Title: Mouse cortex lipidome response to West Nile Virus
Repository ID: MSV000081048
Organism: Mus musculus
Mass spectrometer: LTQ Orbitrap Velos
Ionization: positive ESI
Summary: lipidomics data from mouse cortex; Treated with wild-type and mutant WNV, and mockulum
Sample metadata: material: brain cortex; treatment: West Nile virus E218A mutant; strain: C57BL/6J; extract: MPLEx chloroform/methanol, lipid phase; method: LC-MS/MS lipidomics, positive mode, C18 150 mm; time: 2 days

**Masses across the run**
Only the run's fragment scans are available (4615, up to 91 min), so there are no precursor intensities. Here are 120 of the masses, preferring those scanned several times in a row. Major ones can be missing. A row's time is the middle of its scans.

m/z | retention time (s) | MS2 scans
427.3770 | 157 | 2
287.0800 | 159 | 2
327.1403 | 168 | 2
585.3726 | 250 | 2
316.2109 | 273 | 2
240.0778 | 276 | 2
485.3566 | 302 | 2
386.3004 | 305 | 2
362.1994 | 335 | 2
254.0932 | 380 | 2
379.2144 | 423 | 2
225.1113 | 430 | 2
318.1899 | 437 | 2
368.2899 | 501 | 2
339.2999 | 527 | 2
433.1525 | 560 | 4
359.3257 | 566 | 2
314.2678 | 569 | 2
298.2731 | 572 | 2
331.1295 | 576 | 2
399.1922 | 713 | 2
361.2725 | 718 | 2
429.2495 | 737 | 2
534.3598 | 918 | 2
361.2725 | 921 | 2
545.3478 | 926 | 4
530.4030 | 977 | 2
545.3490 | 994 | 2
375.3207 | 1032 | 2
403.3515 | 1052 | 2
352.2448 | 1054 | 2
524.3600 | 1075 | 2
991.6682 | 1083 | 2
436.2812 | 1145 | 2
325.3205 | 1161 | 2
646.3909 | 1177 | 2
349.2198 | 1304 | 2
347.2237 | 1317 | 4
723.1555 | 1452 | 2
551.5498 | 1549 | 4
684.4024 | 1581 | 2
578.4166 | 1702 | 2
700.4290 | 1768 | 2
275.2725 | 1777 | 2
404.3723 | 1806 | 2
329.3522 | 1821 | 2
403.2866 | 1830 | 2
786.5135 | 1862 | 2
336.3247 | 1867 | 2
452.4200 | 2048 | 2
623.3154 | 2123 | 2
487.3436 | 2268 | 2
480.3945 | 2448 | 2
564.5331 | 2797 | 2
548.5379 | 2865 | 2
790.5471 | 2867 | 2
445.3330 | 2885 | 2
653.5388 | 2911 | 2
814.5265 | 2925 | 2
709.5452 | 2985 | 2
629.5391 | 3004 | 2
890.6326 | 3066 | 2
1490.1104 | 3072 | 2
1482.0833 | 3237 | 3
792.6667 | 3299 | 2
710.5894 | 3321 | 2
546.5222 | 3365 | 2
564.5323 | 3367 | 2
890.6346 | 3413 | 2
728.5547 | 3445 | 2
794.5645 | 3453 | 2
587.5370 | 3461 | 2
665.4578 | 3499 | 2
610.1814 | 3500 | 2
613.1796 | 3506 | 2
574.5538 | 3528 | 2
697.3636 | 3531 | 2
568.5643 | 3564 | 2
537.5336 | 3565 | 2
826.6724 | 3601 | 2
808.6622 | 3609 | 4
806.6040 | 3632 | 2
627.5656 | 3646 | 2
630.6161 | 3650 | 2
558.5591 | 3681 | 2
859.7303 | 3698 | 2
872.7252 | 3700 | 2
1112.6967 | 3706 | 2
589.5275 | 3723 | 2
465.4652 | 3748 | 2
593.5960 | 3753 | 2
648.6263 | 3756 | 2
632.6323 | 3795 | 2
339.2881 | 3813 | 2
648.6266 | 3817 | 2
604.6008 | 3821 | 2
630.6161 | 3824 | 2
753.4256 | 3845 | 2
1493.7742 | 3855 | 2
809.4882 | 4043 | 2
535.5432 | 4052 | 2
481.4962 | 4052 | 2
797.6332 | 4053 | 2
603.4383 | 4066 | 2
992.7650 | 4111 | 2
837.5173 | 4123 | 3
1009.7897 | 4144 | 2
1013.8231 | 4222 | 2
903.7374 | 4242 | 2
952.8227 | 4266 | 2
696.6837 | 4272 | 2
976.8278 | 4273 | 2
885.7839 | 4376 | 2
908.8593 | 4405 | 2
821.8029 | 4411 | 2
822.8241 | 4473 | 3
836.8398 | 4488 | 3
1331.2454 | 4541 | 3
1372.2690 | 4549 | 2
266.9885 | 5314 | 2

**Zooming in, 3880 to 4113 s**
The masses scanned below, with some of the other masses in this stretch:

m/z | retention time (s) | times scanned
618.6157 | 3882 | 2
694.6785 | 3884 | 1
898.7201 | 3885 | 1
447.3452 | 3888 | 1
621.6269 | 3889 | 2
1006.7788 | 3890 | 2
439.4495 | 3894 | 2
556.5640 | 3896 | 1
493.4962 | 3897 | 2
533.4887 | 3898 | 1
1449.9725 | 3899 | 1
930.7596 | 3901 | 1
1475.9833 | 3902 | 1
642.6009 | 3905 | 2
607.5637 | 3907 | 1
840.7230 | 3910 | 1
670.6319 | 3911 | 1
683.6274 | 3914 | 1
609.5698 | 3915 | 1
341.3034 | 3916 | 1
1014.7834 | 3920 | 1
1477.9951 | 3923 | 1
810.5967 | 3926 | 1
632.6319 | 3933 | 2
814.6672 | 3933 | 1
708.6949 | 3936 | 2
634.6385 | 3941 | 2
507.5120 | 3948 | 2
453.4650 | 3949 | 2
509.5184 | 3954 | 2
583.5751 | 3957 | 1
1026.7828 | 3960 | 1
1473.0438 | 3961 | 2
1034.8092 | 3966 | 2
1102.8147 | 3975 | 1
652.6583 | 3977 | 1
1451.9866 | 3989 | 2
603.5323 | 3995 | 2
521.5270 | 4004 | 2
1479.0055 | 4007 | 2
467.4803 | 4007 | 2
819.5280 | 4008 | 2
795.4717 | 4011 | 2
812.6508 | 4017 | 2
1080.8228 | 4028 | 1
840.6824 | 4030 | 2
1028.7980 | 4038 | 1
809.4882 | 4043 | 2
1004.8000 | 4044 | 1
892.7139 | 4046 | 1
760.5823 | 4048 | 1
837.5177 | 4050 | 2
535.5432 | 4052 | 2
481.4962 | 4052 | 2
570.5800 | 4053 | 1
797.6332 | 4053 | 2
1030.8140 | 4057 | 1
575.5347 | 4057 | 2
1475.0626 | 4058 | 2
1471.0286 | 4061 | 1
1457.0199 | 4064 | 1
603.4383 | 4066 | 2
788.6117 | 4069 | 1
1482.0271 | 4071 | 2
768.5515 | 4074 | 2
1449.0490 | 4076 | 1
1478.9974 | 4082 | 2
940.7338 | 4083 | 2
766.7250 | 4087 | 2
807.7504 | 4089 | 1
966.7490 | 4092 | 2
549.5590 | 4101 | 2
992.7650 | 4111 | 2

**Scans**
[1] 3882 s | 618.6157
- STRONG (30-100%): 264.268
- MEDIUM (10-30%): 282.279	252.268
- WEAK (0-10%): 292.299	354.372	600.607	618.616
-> Lipid: Cer 18:1;O2/23:0 (C41H81NO3, [M+H-H2O]+).
Fragment ions: 252.268 = C17H34N+; 264.268 = C18H34N+; 282.279 = C18H36NO+; 618.616 = C41H80NO2+ precursor

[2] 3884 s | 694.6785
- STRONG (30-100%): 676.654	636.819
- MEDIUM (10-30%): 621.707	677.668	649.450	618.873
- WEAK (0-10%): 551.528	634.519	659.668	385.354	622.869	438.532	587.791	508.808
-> Likely inorganic or metal-containing ion.

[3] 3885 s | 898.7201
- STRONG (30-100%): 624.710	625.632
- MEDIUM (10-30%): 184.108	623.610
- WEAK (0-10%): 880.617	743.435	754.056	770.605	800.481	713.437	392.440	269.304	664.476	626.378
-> Best ion formula, uncertain: C52H101NO8P+. This scan alone may not settle the call.

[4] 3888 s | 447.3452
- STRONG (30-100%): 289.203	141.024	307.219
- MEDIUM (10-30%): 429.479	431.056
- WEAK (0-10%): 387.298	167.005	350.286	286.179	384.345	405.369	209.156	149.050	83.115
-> Best ion formula, uncertain: C28H47O4+. This scan alone may not settle the call. Some main peaks are unassigned, so the spectrum may be mixed.

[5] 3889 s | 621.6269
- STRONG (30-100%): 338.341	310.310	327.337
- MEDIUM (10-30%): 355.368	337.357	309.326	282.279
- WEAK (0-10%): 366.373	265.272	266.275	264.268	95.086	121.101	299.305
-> Likely formula C40H80N2O2 ([M+H]+, ion C40H81N2O2+).
Fragment ions: 282.279 = C18H36NO+; 309.326 = C20H41N2+; 310.310 = C20H40NO+; 327.337 = C20H43N2O+; 337.357 = C22H45N2+; 338.341 = C22H44NO+; 355.368 = C22H47N2O+; 366.373 = C24H48NO+
Candidates for C40H80N2O2 [M+H]+, with the chance of each: CCCCCCCCCCCCCCCCCCCC(=O)NCCNC(=O)CCCCCCCCCCCCCCCCC (in silico): 0.21; none of these: 0.79

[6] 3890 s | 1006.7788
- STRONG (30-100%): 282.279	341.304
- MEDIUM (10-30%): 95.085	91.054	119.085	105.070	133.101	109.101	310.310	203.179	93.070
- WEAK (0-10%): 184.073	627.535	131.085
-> Best ion formula, uncertain: C59H109NO9P+.
Fragment ions: 91.054 = C7H7+; 93.070 = C7H9+; 95.085 = C7H11+; 105.070 = C8H9+; 109.101 = C8H13+; 119.085 = C9H11+; 131.085 = C10H11+; 133.101 = C10H13+; 184.073 = C5H15NO4P+; 203.179 = C15H23+; 282.279 = C18H36NO+; 310.310 = C20H40NO+; 341.304 = C21H41O3+; 627.535 = C41H71O4+
Candidates for C59H108NO9P [M+H]+, with the chance of each: CCCCCC=CCC=CCC=CCC=CCCCC(=O)OC(COC(=O)CCCCCCCCCCCCCCCCC)COP(=O)(O)OCCNC(=O)CCCCCCCCCCCCCCC: 0.25; CCCCCC=CCC=CCC=CCC=CCCCC(=O)OCC(COP(=O)(O)OCCNC(=O)CCCCCCCCCCCCCCC)OC(=O)CCCCCCCCCCCCCCCCC: 0.20; none of these: 0.55

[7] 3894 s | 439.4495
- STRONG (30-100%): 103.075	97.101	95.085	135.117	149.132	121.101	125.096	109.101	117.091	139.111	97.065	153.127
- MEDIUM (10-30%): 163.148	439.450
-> Likely formula C29H58O2 ([M+H]+, ion C29H59O2+).
Fragment ions: 95.085 = C7H11+; 97.065 = C6H9O+; 97.101 = C7H13+; 103.075 = C5H11O2+; 109.101 = C8H13+; 117.091 = C6H13O2+; 121.101 = C9H13+; 125.096 = C8H13O+; 135.117 = C10H15+; 139.111 = C9H15O+; 149.132 = C11H17+; 153.127 = C10H17O+; 163.148 = C12H19+; 439.450 = C29H59O2+ precursor
Candidates for C29H58O2 [M+H]+, with the chance of each: Methyl octacosanoate, CCCCCCCCCCCCCCCCCCCCCCCCCCCC(=O)OC: 0.24; ethyl heptacosanoate, CCCCCCCCCCCCCCCCCCCCCCCCCCC(=O)OCC: 0.04; pentyl tetracosanoate, CCCCCCCCCCCCCCCCCCCCCCCC(=O)OCCCCC: 0.04; none of these: 0.68

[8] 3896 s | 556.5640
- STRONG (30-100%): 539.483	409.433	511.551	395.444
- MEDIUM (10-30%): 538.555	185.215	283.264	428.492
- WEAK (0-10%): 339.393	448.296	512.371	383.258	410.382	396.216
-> Best ion formula, uncertain: C35H74NO3+. Some main peaks are unassigned, so the spectrum may be mixed.

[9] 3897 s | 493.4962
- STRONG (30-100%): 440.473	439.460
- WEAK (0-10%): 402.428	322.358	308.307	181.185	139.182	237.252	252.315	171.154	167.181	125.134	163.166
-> Best ion formula, uncertain: C33H65O2+. Another ion of the same compound would help confirm this. Some main peaks are unassigned, so the spectrum may be mixed.

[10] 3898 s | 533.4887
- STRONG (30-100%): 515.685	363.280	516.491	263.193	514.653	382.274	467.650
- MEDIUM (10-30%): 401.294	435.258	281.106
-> Best ion formula, uncertain: C33H66NaO3+. Another ion of the same compound would help confirm this.

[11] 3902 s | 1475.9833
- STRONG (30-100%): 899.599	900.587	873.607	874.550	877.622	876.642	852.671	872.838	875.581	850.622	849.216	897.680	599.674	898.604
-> Best ion formula, uncertain: C81H144NaO17P2+. What was isolated is the M+2 isotope of that ion.

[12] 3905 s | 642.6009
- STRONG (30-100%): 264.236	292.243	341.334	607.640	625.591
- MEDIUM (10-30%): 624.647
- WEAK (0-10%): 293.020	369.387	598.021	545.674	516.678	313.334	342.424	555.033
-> Best ion formula, uncertain: C39H80NO5+. Some main peaks are unassigned, so the spectrum may be mixed.

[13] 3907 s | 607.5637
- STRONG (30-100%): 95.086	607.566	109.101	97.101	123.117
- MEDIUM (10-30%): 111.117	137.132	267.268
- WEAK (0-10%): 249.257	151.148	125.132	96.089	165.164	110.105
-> The ion is C39H75O4+. Class: Glycerolipids.
Fragment ions: 95.086 = C7H11+; 97.101 = C7H13+; 109.101 = C8H13+; 111.117 = C8H15+; 123.117 = C9H15+; 125.132 = C9H17+; 137.132 = C10H17+; 151.148 = C11H19+; 165.164 = C12H21+; 249.257 = C18H33+; 267.268 = C18H35O+; 607.566 = C39H75O4+ precursor

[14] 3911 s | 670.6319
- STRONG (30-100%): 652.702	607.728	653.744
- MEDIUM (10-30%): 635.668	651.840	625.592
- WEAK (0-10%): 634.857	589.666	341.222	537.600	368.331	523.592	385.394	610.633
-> Best ion formula, uncertain: C41H84NO5+. Some main peaks are unassigned, so the spectrum may be mixed.

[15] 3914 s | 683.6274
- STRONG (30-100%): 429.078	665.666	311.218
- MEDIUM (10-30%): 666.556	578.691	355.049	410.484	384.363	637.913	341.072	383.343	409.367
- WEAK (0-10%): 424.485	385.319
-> Best ion formula, uncertain: C41H83N2O5+. Another ion of the same compound would help confirm this. Some main peaks are unassigned, so the spectrum may be mixed.

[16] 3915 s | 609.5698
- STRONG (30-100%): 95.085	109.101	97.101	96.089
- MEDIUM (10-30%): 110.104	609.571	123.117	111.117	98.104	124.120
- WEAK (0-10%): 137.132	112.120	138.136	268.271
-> Best ion formula, uncertain: C39H75O4+. What was isolated is the M+2 isotope of that ion.

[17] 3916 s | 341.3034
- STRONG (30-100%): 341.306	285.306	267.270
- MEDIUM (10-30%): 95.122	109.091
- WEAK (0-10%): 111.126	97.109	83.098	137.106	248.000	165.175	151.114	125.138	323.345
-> The ion is C21H41O3+. This scan alone may not settle the call.

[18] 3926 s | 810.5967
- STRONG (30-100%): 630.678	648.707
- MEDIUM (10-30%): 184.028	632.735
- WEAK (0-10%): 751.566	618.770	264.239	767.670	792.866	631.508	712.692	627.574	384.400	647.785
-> Best ion formula, uncertain: C46H85NO8P+. Some main peaks are unassigned, so the spectrum may be mixed.

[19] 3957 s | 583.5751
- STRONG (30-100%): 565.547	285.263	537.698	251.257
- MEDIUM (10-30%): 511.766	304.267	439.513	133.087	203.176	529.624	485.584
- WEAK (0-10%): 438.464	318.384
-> Best ion formula, uncertain: C36H75N2O3+. Another ion of the same compound would help confirm this.

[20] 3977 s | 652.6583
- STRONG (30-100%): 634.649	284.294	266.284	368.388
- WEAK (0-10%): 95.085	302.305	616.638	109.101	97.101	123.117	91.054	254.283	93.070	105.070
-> C42H85NO3, seen as [M+H]+: Cer 42:0;O2.
Fragment ions: 91.054 = C7H7+; 93.070 = C7H9+; 95.085 = C7H11+; 97.101 = C7H13+; 105.070 = C8H9+; 109.101 = C8H13+; 123.117 = C9H15+; 254.283 = C17H36N+; 266.284 = C18H36N+; 284.294 = C18H38NO+; 302.305 = C18H40NO2+; 368.388 = C24H50NO+; 616.638 = C42H82NO+ (loss of 2 H2O); 634.649 = C42H84NO2+ (loss of H2O)

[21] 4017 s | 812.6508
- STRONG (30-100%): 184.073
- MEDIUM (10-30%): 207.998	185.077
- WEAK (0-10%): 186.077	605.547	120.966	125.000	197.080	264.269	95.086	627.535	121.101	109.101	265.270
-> Formula only (level 4): ion C47H91NO7P+; adduct uncertain.
Fragment ions: 184.073 = C5H15NO4P+; 605.547 = C39H73O4+

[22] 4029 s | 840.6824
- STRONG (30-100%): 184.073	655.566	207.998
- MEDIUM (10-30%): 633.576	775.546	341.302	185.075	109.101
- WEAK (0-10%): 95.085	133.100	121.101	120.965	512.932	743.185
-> Level 4: C49H95NO7P+.
Fragment ions: 95.085 = C7H11+; 109.101 = C8H13+; 121.101 = C9H13+; 184.073 = C5H15NO4P+

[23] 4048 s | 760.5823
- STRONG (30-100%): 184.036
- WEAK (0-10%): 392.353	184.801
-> The ion is C42H83NO8P+. Class: Glycerophospholipids.
Fragment ions: 184.036 = C4H11NO5P+

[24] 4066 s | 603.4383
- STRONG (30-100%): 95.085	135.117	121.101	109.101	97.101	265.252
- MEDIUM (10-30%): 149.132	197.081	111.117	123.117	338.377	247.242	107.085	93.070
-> Tentative formulas, best first: C40H59O4+, score 0.72. The first would be C40H58O4 as [M+H]+. Assuming C40H59O4+: assigned ions: 265.252 C18H33O+, 247.242 C18H31+, 197.081 C10H13O4+, 149.132 C11H17+, 135.117 C10H15+, 123.117 C9H15+, 121.101 C9H13+, 111.117 C8H15+, 109.101 C8H13+, 107.085 C8H11+, 97.101 C7H13+, 95.085 C7H11+, 93.070 C7H9+. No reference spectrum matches.

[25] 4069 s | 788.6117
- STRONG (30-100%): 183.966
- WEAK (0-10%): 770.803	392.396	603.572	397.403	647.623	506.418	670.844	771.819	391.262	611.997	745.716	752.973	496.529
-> Best ion formula, uncertain: C44H87NO8P+. Some main peaks are unassigned, so the spectrum may be mixed.

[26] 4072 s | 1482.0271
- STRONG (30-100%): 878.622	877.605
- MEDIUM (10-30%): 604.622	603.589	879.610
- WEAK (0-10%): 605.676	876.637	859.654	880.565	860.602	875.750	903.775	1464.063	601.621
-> Best ion formula, uncertain: C81H150NaO17P2+. What was isolated is the M+2 isotope of that ion.

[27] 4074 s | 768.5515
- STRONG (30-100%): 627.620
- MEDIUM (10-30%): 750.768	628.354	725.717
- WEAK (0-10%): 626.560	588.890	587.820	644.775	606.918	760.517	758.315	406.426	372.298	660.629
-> Best ion formula, uncertain: C43H79NO8P+.

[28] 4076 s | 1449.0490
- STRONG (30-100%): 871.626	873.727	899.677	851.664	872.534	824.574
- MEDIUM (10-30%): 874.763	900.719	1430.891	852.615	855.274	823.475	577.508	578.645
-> Best ion formula, uncertain: C79H152NO17P2+. Some main peaks are unassigned, so the spectrum may be mixed.

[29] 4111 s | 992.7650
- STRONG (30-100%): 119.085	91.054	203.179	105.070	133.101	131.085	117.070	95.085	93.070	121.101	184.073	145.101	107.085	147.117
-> Lipid: TG 62:14 (C65H98O6, [M+NH4]+). Only the total of carbons and double bonds is known.
Fragment ions: 91.054 = C7H7+; 93.070 = C7H9+; 95.085 = C7H11+; 105.070 = C8H9+; 107.085 = C8H11+; 117.070 = C9H9+; 119.085 = C9H11+; 121.101 = C9H13+; 131.085 = C10H11+; 133.101 = C10H13+; 145.101 = C11H13+; 147.117 = C11H15+; 203.179 = C15H23+

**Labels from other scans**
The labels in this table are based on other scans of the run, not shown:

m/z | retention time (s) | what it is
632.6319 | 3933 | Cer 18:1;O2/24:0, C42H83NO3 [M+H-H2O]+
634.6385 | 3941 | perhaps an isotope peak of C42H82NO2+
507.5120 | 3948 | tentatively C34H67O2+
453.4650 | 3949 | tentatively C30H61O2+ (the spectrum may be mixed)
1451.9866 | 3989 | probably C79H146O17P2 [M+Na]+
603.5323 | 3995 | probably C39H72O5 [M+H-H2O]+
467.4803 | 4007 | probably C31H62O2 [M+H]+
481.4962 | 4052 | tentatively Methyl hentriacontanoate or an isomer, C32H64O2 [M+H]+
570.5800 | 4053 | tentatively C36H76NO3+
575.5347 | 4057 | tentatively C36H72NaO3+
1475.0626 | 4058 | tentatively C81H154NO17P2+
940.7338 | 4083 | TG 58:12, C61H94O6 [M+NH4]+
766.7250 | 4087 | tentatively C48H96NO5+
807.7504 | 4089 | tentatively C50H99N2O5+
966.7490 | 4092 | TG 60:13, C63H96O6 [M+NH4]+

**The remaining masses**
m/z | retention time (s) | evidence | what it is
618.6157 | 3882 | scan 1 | Cer 18:1;O2/23:0, C41H81NO3 [M+H-H2O]+
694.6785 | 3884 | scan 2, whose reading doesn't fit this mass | not assigned
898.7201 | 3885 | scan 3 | tentatively C52H101NO8P+
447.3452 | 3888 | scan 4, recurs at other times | tentatively C28H47O4+ (the spectrum may be mixed) (perhaps background, or a peak's tail)
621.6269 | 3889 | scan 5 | probably C40H80N2O2 [M+H]+
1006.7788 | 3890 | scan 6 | tentatively C59H109NO9P+
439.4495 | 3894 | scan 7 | probably C29H58O2 [M+H]+
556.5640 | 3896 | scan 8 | tentatively C35H74NO3+ (the spectrum may be mixed)
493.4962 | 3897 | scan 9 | tentatively C33H65O2+ (the spectrum may be mixed)
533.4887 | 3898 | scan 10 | tentatively C33H66NaO3+
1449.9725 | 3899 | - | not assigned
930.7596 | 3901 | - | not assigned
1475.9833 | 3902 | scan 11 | perhaps an isotope peak of C81H144NaO17P2+
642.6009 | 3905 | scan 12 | tentatively C39H80NO5+ (the spectrum may be mixed)
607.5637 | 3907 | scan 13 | C39H75O4+
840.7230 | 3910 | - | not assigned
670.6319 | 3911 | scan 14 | tentatively C41H84NO5+ (the spectrum may be mixed)
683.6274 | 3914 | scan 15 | tentatively C41H83N2O5+ (the spectrum may be mixed)
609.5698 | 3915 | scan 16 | perhaps an isotope peak of C39H75O4+
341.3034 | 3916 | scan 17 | probably C21H41O3+
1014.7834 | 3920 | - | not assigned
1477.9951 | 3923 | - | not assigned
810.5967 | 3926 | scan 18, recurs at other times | tentatively C46H85NO8P+ (the spectrum may be mixed) (perhaps background, or a peak's tail)
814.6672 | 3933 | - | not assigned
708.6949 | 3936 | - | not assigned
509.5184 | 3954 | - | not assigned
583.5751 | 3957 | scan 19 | tentatively C36H75N2O3+
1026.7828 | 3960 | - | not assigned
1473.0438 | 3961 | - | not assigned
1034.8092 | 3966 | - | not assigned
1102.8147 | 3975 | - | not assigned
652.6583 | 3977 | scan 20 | putatively Cer 42:0;O2, C42H85NO3 [M+H]+
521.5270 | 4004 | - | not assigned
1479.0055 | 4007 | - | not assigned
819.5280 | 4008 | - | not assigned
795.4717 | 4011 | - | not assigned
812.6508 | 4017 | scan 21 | C47H91NO7P+
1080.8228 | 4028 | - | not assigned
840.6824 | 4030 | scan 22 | C49H95NO7P+
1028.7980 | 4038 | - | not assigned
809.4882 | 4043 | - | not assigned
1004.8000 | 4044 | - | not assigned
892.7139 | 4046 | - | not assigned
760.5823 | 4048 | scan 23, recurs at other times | C42H83NO8P+ (perhaps background, or a peak's tail)
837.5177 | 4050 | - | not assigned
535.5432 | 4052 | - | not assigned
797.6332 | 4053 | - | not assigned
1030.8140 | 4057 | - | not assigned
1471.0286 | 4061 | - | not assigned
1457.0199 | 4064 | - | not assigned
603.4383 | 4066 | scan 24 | not assigned
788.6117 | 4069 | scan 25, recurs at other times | tentatively C44H87NO8P+ (the spectrum may be mixed) (perhaps background, or a peak's tail)
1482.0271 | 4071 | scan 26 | perhaps an isotope peak of C81H150NaO17P2+
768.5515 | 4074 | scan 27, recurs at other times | tentatively C43H79NO8P+ (perhaps background, or a peak's tail)
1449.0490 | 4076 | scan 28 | tentatively C79H152NO17P2+ (the spectrum may be mixed)
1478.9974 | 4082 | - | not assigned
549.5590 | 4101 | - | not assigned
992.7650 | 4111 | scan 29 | TG 62:14, C65H98O6 [M+NH4]+